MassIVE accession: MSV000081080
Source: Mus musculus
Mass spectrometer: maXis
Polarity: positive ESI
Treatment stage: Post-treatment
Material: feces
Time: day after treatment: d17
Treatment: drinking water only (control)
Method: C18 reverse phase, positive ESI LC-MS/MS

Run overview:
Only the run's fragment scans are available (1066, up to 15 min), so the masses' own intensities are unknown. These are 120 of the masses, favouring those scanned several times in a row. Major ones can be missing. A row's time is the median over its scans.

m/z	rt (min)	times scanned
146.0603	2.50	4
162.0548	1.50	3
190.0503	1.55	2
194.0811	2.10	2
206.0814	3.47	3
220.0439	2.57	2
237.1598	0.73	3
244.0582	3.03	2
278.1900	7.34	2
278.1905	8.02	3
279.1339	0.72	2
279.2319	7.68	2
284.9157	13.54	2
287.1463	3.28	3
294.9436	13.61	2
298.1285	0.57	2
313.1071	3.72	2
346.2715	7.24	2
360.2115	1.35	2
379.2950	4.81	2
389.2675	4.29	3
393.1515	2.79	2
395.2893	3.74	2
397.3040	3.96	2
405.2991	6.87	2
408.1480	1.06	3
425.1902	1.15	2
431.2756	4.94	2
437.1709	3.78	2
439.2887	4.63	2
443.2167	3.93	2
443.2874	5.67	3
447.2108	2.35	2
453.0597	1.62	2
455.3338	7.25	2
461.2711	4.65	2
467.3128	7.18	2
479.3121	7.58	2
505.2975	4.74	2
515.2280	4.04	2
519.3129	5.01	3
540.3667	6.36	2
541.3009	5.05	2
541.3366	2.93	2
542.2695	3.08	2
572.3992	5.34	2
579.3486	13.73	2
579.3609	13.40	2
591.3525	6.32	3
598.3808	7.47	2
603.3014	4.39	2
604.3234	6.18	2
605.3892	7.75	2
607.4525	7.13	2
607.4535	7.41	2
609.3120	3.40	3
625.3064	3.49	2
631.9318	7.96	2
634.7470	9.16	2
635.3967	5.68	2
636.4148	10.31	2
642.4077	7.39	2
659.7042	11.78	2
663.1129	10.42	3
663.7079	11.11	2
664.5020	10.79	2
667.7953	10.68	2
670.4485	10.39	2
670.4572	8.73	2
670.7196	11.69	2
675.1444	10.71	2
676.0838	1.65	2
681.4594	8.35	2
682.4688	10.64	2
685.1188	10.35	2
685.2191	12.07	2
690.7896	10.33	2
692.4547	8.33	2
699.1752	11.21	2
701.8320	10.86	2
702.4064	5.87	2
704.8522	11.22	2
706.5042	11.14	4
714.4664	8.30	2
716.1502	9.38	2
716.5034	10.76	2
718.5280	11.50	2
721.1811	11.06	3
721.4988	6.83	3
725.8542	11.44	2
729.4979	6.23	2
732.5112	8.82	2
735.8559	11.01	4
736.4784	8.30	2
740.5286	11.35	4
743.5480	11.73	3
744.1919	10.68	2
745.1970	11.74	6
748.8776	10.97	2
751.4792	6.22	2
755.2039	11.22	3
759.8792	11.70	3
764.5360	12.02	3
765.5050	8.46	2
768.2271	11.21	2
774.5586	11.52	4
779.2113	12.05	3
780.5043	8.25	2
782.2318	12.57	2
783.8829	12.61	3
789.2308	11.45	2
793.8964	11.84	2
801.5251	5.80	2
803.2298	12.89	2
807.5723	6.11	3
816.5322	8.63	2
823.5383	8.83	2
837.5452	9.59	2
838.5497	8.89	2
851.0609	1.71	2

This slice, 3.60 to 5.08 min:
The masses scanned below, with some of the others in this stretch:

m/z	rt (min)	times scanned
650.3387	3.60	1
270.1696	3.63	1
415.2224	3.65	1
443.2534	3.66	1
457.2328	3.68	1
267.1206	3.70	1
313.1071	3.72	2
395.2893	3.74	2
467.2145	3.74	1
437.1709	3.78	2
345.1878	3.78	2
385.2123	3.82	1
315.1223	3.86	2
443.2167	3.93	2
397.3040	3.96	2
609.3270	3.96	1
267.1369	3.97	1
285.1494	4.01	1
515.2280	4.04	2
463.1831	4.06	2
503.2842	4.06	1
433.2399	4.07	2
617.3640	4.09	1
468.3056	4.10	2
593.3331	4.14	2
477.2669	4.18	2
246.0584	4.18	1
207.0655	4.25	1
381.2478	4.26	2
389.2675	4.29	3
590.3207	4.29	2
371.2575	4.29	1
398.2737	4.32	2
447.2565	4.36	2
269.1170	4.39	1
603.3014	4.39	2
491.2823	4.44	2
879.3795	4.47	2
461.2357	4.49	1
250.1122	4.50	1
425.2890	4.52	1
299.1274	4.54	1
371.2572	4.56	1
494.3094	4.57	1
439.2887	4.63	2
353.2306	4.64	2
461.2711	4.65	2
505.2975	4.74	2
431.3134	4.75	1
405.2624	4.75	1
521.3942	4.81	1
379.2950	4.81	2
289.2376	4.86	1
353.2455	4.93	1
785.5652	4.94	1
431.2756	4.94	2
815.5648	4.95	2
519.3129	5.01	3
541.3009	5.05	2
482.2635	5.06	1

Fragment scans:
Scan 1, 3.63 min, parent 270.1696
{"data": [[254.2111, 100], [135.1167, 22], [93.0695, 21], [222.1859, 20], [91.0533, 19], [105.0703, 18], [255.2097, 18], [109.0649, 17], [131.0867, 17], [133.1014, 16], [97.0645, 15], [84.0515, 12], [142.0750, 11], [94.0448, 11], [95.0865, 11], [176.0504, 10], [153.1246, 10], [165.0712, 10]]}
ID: Best ion formula, uncertain: C14H24NO4+.

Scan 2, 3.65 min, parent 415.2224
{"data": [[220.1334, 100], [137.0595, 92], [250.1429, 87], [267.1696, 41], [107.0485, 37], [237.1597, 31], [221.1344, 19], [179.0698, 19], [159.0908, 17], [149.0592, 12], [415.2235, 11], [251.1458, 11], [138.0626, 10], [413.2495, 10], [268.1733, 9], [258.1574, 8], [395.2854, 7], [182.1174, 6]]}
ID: Ion C23H31N2O5+, likely [M+H]+ of C23H30N2O5; structure open. Likely class: Phenols.
Assigned peaks:
  415.2235 precursor
  267.1696 C14H23N2O3+
  250.1429 C14H20NO3+
  237.1597 C13H21N2O2+
  220.1334 C13H18NO2+
  182.1174 C10H16NO2+
  179.0698 C10H11O3+
  159.0908 C10H11N2+
  149.0592 C9H9O2+
  137.0595 C8H9O2+
  107.0485 C7H7O+
Structure candidates for C23H30N2O5 [M+H]+, most likely first:
  COc1cc(CCC(=O)NCCCCNC(=O)CCc2ccc(O)cc2)ccc1O (in silico) 0.20
  not listed 0.80

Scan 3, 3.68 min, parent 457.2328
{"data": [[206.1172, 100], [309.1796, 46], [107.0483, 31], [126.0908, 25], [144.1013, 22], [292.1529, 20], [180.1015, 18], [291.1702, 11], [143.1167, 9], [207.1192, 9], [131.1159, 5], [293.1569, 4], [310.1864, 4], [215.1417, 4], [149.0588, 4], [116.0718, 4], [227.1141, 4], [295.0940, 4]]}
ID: Best ion formula, uncertain: C25H33N2O6+.
Assigned peaks:
  309.1796 C16H25N2O4+
  292.1529 C16H22NO4+
  291.1702 C16H23N2O3+
  215.1417 C15H19O+
  206.1172 C12H16NO2+
  180.1015 C10H14NO2+
  149.0588 C9H9O2+
  144.1013 C7H14NO2+
  143.1167 C7H15N2O+
  126.0908 C7H12NO+
  107.0483 C7H7O+
Structure candidates for C25H32N2O6 [M+H]+, most likely first:
  O=C(O)CCCN(CCCNC(=O)CCc1ccc(O)cc1)C(=O)CCc1ccc(O)cc1 (in silico) 0.12
  not listed 0.88

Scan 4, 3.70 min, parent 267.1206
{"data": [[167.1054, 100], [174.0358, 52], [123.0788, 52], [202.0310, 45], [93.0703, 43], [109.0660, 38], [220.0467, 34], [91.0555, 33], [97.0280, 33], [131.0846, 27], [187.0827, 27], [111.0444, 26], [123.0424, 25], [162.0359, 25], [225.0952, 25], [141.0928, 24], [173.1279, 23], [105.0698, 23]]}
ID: By mass alone: 105.0698 C8H9+, 93.0703 C7H9+. Formula: undetermined. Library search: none.

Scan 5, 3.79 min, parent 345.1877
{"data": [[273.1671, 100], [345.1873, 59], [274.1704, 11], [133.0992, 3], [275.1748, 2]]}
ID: Ion C15H30NaO7+, likely [M+Na]+ of C15H30O7; structure open.
Structure candidates for C15H30O7 [M+Na]+, most likely first:
  CC(O)COC(C)COC(C)COC(C)COCCC(=O)O 0.22
  CC(O)COC(C)COC(C)COC(C)COC(C)C(=O)O (in silico) 0.12
  CCCCOCCOCCOCCOCCOCCC(=O)O 0.07
  not listed 0.59

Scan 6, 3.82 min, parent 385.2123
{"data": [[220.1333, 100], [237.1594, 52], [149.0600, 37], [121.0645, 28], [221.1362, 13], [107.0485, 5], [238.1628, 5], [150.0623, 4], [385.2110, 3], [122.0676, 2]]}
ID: The ion is C22H29N2O4+.
Assigned peaks:
  385.2110 precursor
  237.1594 C13H21N2O2+
  220.1333 C13H18NO2+
  149.0600 C9H9O2+
  121.0645 C8H9O+
  107.0485 C7H7O+

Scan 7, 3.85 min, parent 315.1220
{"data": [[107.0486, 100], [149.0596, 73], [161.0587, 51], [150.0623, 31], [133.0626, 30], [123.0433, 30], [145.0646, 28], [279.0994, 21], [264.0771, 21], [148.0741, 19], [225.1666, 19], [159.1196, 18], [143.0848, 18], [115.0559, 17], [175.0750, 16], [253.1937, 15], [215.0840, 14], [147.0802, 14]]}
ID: Ion C18H19O5+, likely [M+H]+ of C18H18O5; structure open.
Assigned peaks:
  279.0994 C18H15O3+ loss of 2 H2O
  215.0840 C17H11+
  175.0750 C11H11O2+
  161.0587 C10H9O2+
  149.0596 C9H9O2+
  147.0802 C10H11O+
  145.0646 C10H9O+
  143.0848 C11H11+
  123.0433 C7H7O2+
  107.0486 C7H7O+
Structure candidates for C18H18O5 [M+H]+, most likely first:
  4'-Hydroxyenterolactone, O=C1OCC(Cc2ccc(O)c(O)c2)C1Cc1cccc(O)c1 0.19
  2'-Hydroxyenterolactone, O=C1OCC(Cc2cccc(O)c2O)C1Cc1cccc(O)c1 0.07
  7-Hydroxyenterolactone, O=C1OCC(Cc2cccc(O)c2)C1C(O)c1cccc(O)c1 0.06
  O=C1OCC(C(O)c2cccc(O)c2)C1Cc1cccc(O)c1 0.06
  6'-Hydroxyenterolactone, O=C1OCC(Cc2cc(O)ccc2O)C1Cc1cccc(O)c1 0.04
  not listed 0.58

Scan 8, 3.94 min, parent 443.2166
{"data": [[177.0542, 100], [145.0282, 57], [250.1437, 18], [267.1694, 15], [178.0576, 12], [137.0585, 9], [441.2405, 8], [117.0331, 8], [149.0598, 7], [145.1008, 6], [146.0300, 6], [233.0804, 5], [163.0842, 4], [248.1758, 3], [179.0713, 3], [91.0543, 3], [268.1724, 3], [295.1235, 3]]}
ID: The ion is C24H31N2O6+. Likely class: Cinnamic acids and derivatives.
Assigned peaks:
  267.1694 C14H23N2O3+
  250.1437 C14H20NO3+
  233.0804 C13H13O4+
  177.0542 C10H9O3+
  149.0598 C9H9O2+
  145.1008 C11H13+
  145.0282 C9H5O2+
  137.0585 C8H9O2+
  117.0331 C8H5O+

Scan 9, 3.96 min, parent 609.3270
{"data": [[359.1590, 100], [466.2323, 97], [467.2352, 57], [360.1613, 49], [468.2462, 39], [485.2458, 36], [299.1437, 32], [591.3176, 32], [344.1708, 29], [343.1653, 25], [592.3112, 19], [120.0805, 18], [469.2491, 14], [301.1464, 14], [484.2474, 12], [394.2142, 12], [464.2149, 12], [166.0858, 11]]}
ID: Ion C33H45N4O7+, likely [M+H]+ of C33H44N4O7; structure open. Likely class: Tetrapyrroles and derivatives.
Assigned peaks:
  591.3176 C33H43N4O6+ loss of H2O
  485.2458 C30H33N2O4+
  484.2474 C31H34NO4+
  468.2462 C26H34N3O5+
  467.2352 C30H31N2O3+
  466.2323 C26H32N3O5+
  464.2149 C26H30N3O5+
  394.2142 C23H28N3O3+
  359.1590 C19H23N2O5+
  344.1708 C16H26NO7+
  343.1653 C19H23N2O4+
  299.1437 C22H19O+
  166.0858 C9H12NO2+
  120.0805 C8H10N+

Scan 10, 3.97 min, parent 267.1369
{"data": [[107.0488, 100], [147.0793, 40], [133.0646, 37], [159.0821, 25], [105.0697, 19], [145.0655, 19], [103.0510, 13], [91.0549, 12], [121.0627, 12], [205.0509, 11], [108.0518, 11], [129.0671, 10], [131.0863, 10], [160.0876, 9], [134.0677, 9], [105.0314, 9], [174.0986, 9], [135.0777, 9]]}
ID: The ion is C18H19O2+.
Assigned peaks:
  147.0793 C10H11O+
  145.0655 C10H9O+
  133.0646 C9H9O+
  131.0863 C10H11+
  107.0488 C7H7O+
  105.0697 C8H9+
  91.0549 C7H7+

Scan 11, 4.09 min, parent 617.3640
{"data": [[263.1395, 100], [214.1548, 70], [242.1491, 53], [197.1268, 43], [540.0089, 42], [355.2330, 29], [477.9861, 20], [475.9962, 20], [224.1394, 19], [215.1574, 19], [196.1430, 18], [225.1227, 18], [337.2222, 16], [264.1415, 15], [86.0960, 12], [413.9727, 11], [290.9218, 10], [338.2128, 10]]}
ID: Ion C31H49N6O7+, likely [M+H]+ of C31H48N6O7; structure open. Likely class: Polypeptides.
Assigned peaks:
  355.2330 C17H31N4O4+
  338.2128 C22H28NO2+
  263.1395 C14H19N2O3+
  242.1491 C11H20N3O3+
  225.1227 C11H17N2O3+
  224.1394 C11H18N3O2+
  214.1548 C10H20N3O2+
  196.1430 C10H18N3O+
  86.0960 C5H12N+

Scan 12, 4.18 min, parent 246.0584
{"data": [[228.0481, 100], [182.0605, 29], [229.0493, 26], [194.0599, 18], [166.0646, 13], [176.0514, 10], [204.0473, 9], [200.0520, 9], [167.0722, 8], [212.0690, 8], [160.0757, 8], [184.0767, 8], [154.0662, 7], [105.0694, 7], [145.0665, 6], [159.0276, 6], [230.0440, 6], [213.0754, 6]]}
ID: Ion C13H12NO2S+, likely [M+H]+ of C13H11NO2S; structure open.
Assigned peaks:
  228.0481 C13H10NOS+ loss of H2O
  212.0690 C13H10NO2+ loss of H2S
  204.0473 C11H10NOS+ loss of C2H2O
  200.0520 C12H10NS+ loss of CH2O2
  194.0599 C13H8NO+
  184.0767 C12H10NO+ loss of CH2OS
  182.0605 C12H8NO+ loss of CH4OS
  176.0514 C10H10NS+ loss of C3H2O2
  166.0646 C12H8N+ loss of CH4O2S
  160.0757 C10H10NO+ loss of C3H2OS
  105.0694 C8H9+

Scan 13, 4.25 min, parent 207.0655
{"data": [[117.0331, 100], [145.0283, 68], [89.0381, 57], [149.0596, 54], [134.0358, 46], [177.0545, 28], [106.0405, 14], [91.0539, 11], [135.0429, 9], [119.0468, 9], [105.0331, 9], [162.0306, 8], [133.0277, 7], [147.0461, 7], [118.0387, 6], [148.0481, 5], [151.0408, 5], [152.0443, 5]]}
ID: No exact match. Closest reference: IsoFerulic acid, COc1ccc(C=CC(=O)O)cc1O ([M+H]+ 195.0652), shifted by +12.0000 (+C). Likely C11H10O4, observed as [M+H]+.
Assigned peaks:
  177.0545 C10H9O3+ loss of CH2O
  149.0596 C9H9O2+ loss of C2H2O2
  145.0283 C9H5O2+ loss of C2H6O2
  135.0429 C8H7O2+ loss of C3H4O2
  117.0331 C8H5O+ loss of C3H6O3
  105.0331 C7H5O+
  91.0539 C7H7+
  89.0381 C7H5+

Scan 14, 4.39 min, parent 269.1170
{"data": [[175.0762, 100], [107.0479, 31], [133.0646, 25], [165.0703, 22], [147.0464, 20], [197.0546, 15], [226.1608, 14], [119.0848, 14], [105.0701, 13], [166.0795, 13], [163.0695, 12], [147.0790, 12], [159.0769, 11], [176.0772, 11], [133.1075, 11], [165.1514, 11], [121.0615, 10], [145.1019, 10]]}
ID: The ion is C17H17O3+.
Assigned peaks:
  175.0762 C11H11O2+ loss of C6H6O
  165.0703 C13H9+
  147.0790 C10H11O+
  145.1019 C11H13+
  133.0646 C9H9O+
  119.0848 C9H11+
  107.0479 C7H7O+
  105.0701 C8H9+
Structure candidates for C17H18O4 [M+H-H2O]+, most likely first:
  Diphenolic acid, CC(CCC(=O)O)(c1ccc(O)cc1)c1ccc(O)cc1 0.12
  not listed 0.88

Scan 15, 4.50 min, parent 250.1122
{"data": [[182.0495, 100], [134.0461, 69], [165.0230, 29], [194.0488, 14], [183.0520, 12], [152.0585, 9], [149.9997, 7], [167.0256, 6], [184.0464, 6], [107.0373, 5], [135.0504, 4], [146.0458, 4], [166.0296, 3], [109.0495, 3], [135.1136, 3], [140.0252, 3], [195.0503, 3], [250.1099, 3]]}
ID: Ion C11H16N5S+, likely [M+H]+ of C11H15N5S; structure open. Likely class: Imidazopyrimidines.
Assigned peaks:
  250.1099 precursor
  194.0488 C7H8N5S+ loss of C4H8
  182.0495 C6H8N5S+ loss of C5H8
  165.0230 C6H5N4S+ loss of C5H11N
  134.0461 C5H4N5+
Structure candidates for C11H15N5S [M+H]+, most likely first:
  N-(3-methylbut-2-enyl)-2-methylsulfanyl-7H-purin-6-amine, CSc1nc(NCC=C(C)C)c2[nH]cnc2n1 0.34
  not listed 0.66

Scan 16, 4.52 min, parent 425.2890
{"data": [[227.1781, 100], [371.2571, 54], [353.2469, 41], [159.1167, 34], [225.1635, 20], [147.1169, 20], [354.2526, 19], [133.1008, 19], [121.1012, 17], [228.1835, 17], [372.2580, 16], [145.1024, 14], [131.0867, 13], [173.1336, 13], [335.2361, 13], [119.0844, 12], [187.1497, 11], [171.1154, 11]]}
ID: Ion C24H41O6+, likely [M+H]+ of C24H40O6; structure open. Likely class: Steroids and steroid derivatives.
Assigned peaks:
  371.2571 C24H35O3+ loss of 3 H2O
  353.2469 C24H33O2+
  335.2361 C24H31O+
  227.1781 C17H23+
  225.1635 C17H21+
  171.1154 C13H15+
  159.1167 C12H15+
  147.1169 C11H15+
  133.1008 C10H13+
  121.1012 C9H13+
  119.0844 C9H11+
Structure candidates for C24H40O6 [M+H]+, most likely first:
  CC(CCC(=O)O)C1CCC2C3C(O)C(O)C4CC(O)CCC4(C)C3CC(O)C12C 0.17
  CC(CCC(=O)O)C1(O)CCC2C3C(O)CC4CC(O)CCC4(C)C3CC(O)C21C 0.12
  CC(CCC(=O)O)C1C(O)CC2C3C(O)CC4CC(O)CCC4(C)C3CC(O)C21C 0.08
  1beta-Hydroxycholic acid, CC(CCC(=O)O)C1CCC2C3C(O)CC4CC(O)CC(O)C4(C)C3CC(O)C12C 0.08
  not listed 0.55

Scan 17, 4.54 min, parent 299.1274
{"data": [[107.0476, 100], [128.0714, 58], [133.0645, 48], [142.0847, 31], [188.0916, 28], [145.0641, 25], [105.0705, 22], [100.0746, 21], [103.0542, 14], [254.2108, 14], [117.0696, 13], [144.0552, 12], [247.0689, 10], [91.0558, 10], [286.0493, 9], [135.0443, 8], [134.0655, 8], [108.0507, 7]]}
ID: The ion is C18H19O4+.
Assigned peaks:
  145.0641 C10H9O+
  135.0443 C8H7O2+
  133.0645 C9H9O+
  117.0696 C9H9+
  107.0476 C7H7O+
  105.0705 C8H9+
  103.0542 C8H7+
Structure candidates for C18H18O4 [M+H]+, most likely first:
  Enterolactone, O=C1OCC(Cc2cccc(O)c2)C1Cc1cccc(O)c1 0.10
  3,4-bis[(4-hydroxyphenyl)methyl]oxolan-2-one, O=C1OCC(Cc2ccc(O)cc2)C1Cc1ccc(O)cc1 0.06
  not listed 0.84

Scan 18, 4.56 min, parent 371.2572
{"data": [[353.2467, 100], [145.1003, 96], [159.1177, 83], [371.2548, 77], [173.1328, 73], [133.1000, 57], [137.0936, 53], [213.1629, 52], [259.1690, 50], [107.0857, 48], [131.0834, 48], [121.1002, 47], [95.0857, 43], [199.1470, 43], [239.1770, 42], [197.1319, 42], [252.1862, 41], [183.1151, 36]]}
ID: The ion is C24H35O3+. Likely class: Steroids and steroid derivatives. May be an in-source fragment.
Assigned peaks:
  371.2548 precursor
  353.2467 C24H33O2+ loss of H2O
  259.1690 C17H23O2+
  239.1770 C18H23+
  213.1629 C16H21+
  199.1470 C15H19+
  197.1319 C15H17+
  183.1151 C14H15+
  173.1328 C13H17+
  159.1177 C12H15+
  145.1003 C11H13+
  133.1000 C10H13+
  121.1002 C9H13+
  107.0857 C8H11+
  95.0857 C7H11+

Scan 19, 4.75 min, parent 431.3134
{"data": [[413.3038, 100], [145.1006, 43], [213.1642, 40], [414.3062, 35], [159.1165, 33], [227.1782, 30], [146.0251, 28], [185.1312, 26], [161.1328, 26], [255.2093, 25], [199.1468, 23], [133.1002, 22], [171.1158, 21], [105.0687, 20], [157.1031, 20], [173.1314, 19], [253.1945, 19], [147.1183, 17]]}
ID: The ion is C27H43O4+. Likely class: Steroids and steroid derivatives.
Assigned peaks:
  413.3038 C27H41O3+ loss of H2O
  255.2093 C19H27+
  253.1945 C19H25+
  227.1782 C17H23+
  213.1642 C16H21+
  199.1468 C15H19+
  185.1312 C14H17+
  173.1314 C13H17+
  171.1158 C13H15+
  161.1328 C12H17+
  159.1165 C12H15+
  145.1006 C11H13+
  133.1002 C10H13+
  105.0687 C8H9+

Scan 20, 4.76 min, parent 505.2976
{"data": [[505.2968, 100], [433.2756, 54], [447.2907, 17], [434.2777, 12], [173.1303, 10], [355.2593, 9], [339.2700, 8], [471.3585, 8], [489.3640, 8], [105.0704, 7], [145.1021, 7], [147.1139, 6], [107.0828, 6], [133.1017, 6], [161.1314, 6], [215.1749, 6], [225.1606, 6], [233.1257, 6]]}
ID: By mass alone: 145.1021 C11H13+, 133.1017 C10H13+, 105.0704 C8H9+. Formula: undetermined. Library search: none.

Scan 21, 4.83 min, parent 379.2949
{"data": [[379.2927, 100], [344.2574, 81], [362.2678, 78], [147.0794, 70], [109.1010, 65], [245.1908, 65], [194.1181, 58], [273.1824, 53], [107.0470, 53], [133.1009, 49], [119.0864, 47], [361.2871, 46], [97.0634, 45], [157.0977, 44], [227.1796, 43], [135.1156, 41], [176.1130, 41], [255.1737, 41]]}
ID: Best ion formula, uncertain: C22H39N2O3+.
Assigned peaks:
  379.2927 precursor
  362.2678 C22H36NO3+ loss of NH3
  344.2574 C22H34NO2+ loss of H2O + NH3
  245.1908 C17H25O+
  194.1181 C11H16NO2+
  157.0977 C7H13N2O2+
  147.0794 C10H11O+
  135.1156 C10H15+
  133.1009 C10H13+
  119.0864 C9H11+
  109.1010 C8H13+
  97.0634 C6H9O+

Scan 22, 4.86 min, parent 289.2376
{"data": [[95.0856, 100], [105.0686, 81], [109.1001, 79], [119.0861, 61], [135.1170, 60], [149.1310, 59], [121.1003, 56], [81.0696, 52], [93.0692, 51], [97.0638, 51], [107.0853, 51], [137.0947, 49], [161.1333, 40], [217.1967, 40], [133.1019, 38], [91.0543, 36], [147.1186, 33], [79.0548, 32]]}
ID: Ion C16H33O4+, likely [M+H]+ of C16H32O4; structure open.
Assigned peaks:
  149.1310 C11H17+
  137.0947 C9H13O+
  135.1170 C10H15+
  133.1019 C10H13+
  121.1003 C9H13+
  119.0861 C9H11+
  109.1001 C8H13+
  107.0853 C8H11+
  105.0686 C8H9+
  97.0638 C6H9O+
  95.0856 C7H11+
  93.0692 C7H9+
  91.0543 C7H7+
  81.0696 C6H9+
  79.0548 C6H7+

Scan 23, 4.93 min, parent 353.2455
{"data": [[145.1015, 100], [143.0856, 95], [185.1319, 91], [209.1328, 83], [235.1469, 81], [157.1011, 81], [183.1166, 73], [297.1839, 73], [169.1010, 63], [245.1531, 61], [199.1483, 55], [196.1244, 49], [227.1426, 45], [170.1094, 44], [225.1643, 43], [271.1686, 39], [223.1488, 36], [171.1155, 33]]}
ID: The ion is C24H33O2+. Likely class: Steroids and steroid derivatives.
Assigned peaks:
  297.1839 C20H25O2+ loss of C4H8
  271.1686 C18H23O2+ loss of C6H10
  245.1531 C16H21O2+
  235.1469 C18H19+
  227.1426 C16H19O+
  225.1643 C17H21+
  223.1488 C17H19+
  209.1328 C16H17+
  199.1483 C15H19+
  185.1319 C14H17+
  183.1166 C14H15+
  171.1155 C13H15+
  169.1010 C13H13+
  157.1011 C12H13+
  145.1015 C11H13+
  143.0856 C11H11+

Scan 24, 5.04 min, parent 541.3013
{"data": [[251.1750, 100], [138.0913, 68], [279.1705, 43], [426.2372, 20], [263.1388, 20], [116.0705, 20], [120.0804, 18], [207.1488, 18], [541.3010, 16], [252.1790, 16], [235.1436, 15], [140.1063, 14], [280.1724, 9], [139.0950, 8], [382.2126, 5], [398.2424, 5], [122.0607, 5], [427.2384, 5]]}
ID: Ion C29H41N4O6+, likely [M+H]+ of C29H40N4O6; structure open.
Assigned peaks:
  541.3010 precursor
  426.2372 C24H32N3O4+
  398.2424 C23H32N3O3+
  279.1705 C15H23N2O3+
  263.1388 C14H19N2O3+
  251.1750 C14H23N2O2+
  235.1436 C13H19N2O2+
  207.1488 C12H19N2O+
  140.1063 C8H14NO+
  138.0913 C8H12NO+
  122.0607 C7H8NO+
  120.0804 C8H10N+
  116.0705 C5H10NO2+

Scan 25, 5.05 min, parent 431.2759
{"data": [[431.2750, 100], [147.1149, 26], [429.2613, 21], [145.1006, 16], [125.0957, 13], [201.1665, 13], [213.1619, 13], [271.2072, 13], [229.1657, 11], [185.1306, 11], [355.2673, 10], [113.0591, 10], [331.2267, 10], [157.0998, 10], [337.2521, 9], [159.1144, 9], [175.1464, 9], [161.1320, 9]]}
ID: Ion C24H40NaO5+, likely [M+Na]+ of C24H40O5; structure open. Likely class: Steroids and steroid derivatives.
Assigned peaks:
  431.2750 precursor
  337.2521 C24H33O+
  331.2267 C21H31O3+
  271.2072 C19H27O+
  161.1320 C12H17+
  157.0998 C12H13+
  145.1006 C11H13+
  125.0957 C8H13O+
  113.0591 C6H9O2+
Structure candidates for C24H40O5 [M+Na]+, most likely first:
  3alpha,11beta,12beta-Trihydroxy-5beta-cholan-24-oic Acid, CC(CCC(=O)O)C1CCC2C3CCC4CC(O)CCC4(C)C3C(O)C(O)C12C 0.07
  beta-Phocaecholate, CC(CC(O)C(=O)O)C1CCC2C3C(O)CC4CC(O)CCC4(C)C3CCC12C 0.06
  avicholic acid, CC(CCC(=O)O)C1C(O)CC2C3C(O)CC4CC(O)CCC4(C)C3CCC21C 0.05
  cholic acid, CC(CCC(=O)O)C1CCC2C3C(O)CC4CC(O)CCC4(C)C3CC(O)C12C 0.05
  Haemulcholate, CC(C(O)CC(=O)O)C1CCC2C3C(O)CC4CC(O)CCC4(C)C3CCC12C 0.05
  not listed 0.72

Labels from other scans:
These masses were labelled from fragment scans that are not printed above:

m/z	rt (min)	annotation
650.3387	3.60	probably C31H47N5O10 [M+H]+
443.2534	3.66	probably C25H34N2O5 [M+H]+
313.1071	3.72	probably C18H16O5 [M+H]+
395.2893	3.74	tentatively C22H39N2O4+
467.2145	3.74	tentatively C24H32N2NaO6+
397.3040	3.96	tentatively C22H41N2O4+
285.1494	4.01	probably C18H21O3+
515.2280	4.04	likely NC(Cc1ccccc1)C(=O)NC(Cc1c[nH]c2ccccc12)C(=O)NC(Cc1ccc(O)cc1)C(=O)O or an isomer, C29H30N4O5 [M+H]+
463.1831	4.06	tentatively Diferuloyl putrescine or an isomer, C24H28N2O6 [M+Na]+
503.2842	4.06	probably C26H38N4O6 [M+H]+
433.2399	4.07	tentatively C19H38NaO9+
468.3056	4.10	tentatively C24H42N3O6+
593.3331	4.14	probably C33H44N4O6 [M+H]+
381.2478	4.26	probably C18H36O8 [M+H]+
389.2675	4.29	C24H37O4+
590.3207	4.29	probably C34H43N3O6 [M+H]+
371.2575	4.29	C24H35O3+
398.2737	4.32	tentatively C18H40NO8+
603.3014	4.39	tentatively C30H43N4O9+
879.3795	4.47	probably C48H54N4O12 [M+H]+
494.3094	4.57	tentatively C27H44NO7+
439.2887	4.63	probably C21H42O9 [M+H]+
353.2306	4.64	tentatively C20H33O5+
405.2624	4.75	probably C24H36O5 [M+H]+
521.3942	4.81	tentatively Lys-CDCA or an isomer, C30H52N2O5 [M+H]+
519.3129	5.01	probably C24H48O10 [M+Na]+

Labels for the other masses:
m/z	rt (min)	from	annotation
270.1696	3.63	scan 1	tentatively C14H24NO4+
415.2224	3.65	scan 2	probably C23H30N2O5 [M+H]+
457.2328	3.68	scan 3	tentatively C25H33N2O6+
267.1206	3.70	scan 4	unassigned
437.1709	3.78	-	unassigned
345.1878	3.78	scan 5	probably C15H30O7 [M+Na]+
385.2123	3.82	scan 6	C22H29N2O4+
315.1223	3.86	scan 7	probably C18H18O5 [M+H]+
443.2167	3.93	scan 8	C24H31N2O6+
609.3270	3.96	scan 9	probably C33H44N4O7 [M+H]+
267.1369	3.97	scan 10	C18H19O2+
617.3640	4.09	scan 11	probably C31H48N6O7 [M+H]+
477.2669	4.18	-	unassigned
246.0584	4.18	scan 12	probably C13H11NO2S [M+H]+
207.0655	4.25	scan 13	probably C11H10O4 [M+H]+
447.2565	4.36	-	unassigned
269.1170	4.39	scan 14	C17H17O3+
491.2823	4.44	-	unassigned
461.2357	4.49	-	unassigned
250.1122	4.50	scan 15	probably C11H15N5S [M+H]+
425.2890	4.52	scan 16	probably C24H40O6 [M+H]+
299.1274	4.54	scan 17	C18H19O4+
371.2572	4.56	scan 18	C24H35O3+
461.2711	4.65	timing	probably [M+Na]+ of the molecule that gives 439.2887 (C21H42O9)
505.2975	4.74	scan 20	unassigned
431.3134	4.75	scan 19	C27H43O4+
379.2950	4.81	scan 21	tentatively C22H39N2O3+
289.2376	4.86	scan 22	probably C16H32O4 [M+H]+
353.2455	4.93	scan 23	C24H33O2+
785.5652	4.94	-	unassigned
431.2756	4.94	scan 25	probably C24H40O5 [M+Na]+
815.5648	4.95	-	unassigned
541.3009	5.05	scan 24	probably C29H40N4O6 [M+H]+
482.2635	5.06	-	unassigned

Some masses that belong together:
- At 4.63 min, 2 masses probably come from one molecule, C21H42O9: 439.2887 [M+H]+ and 461.2711 [M+Na]+.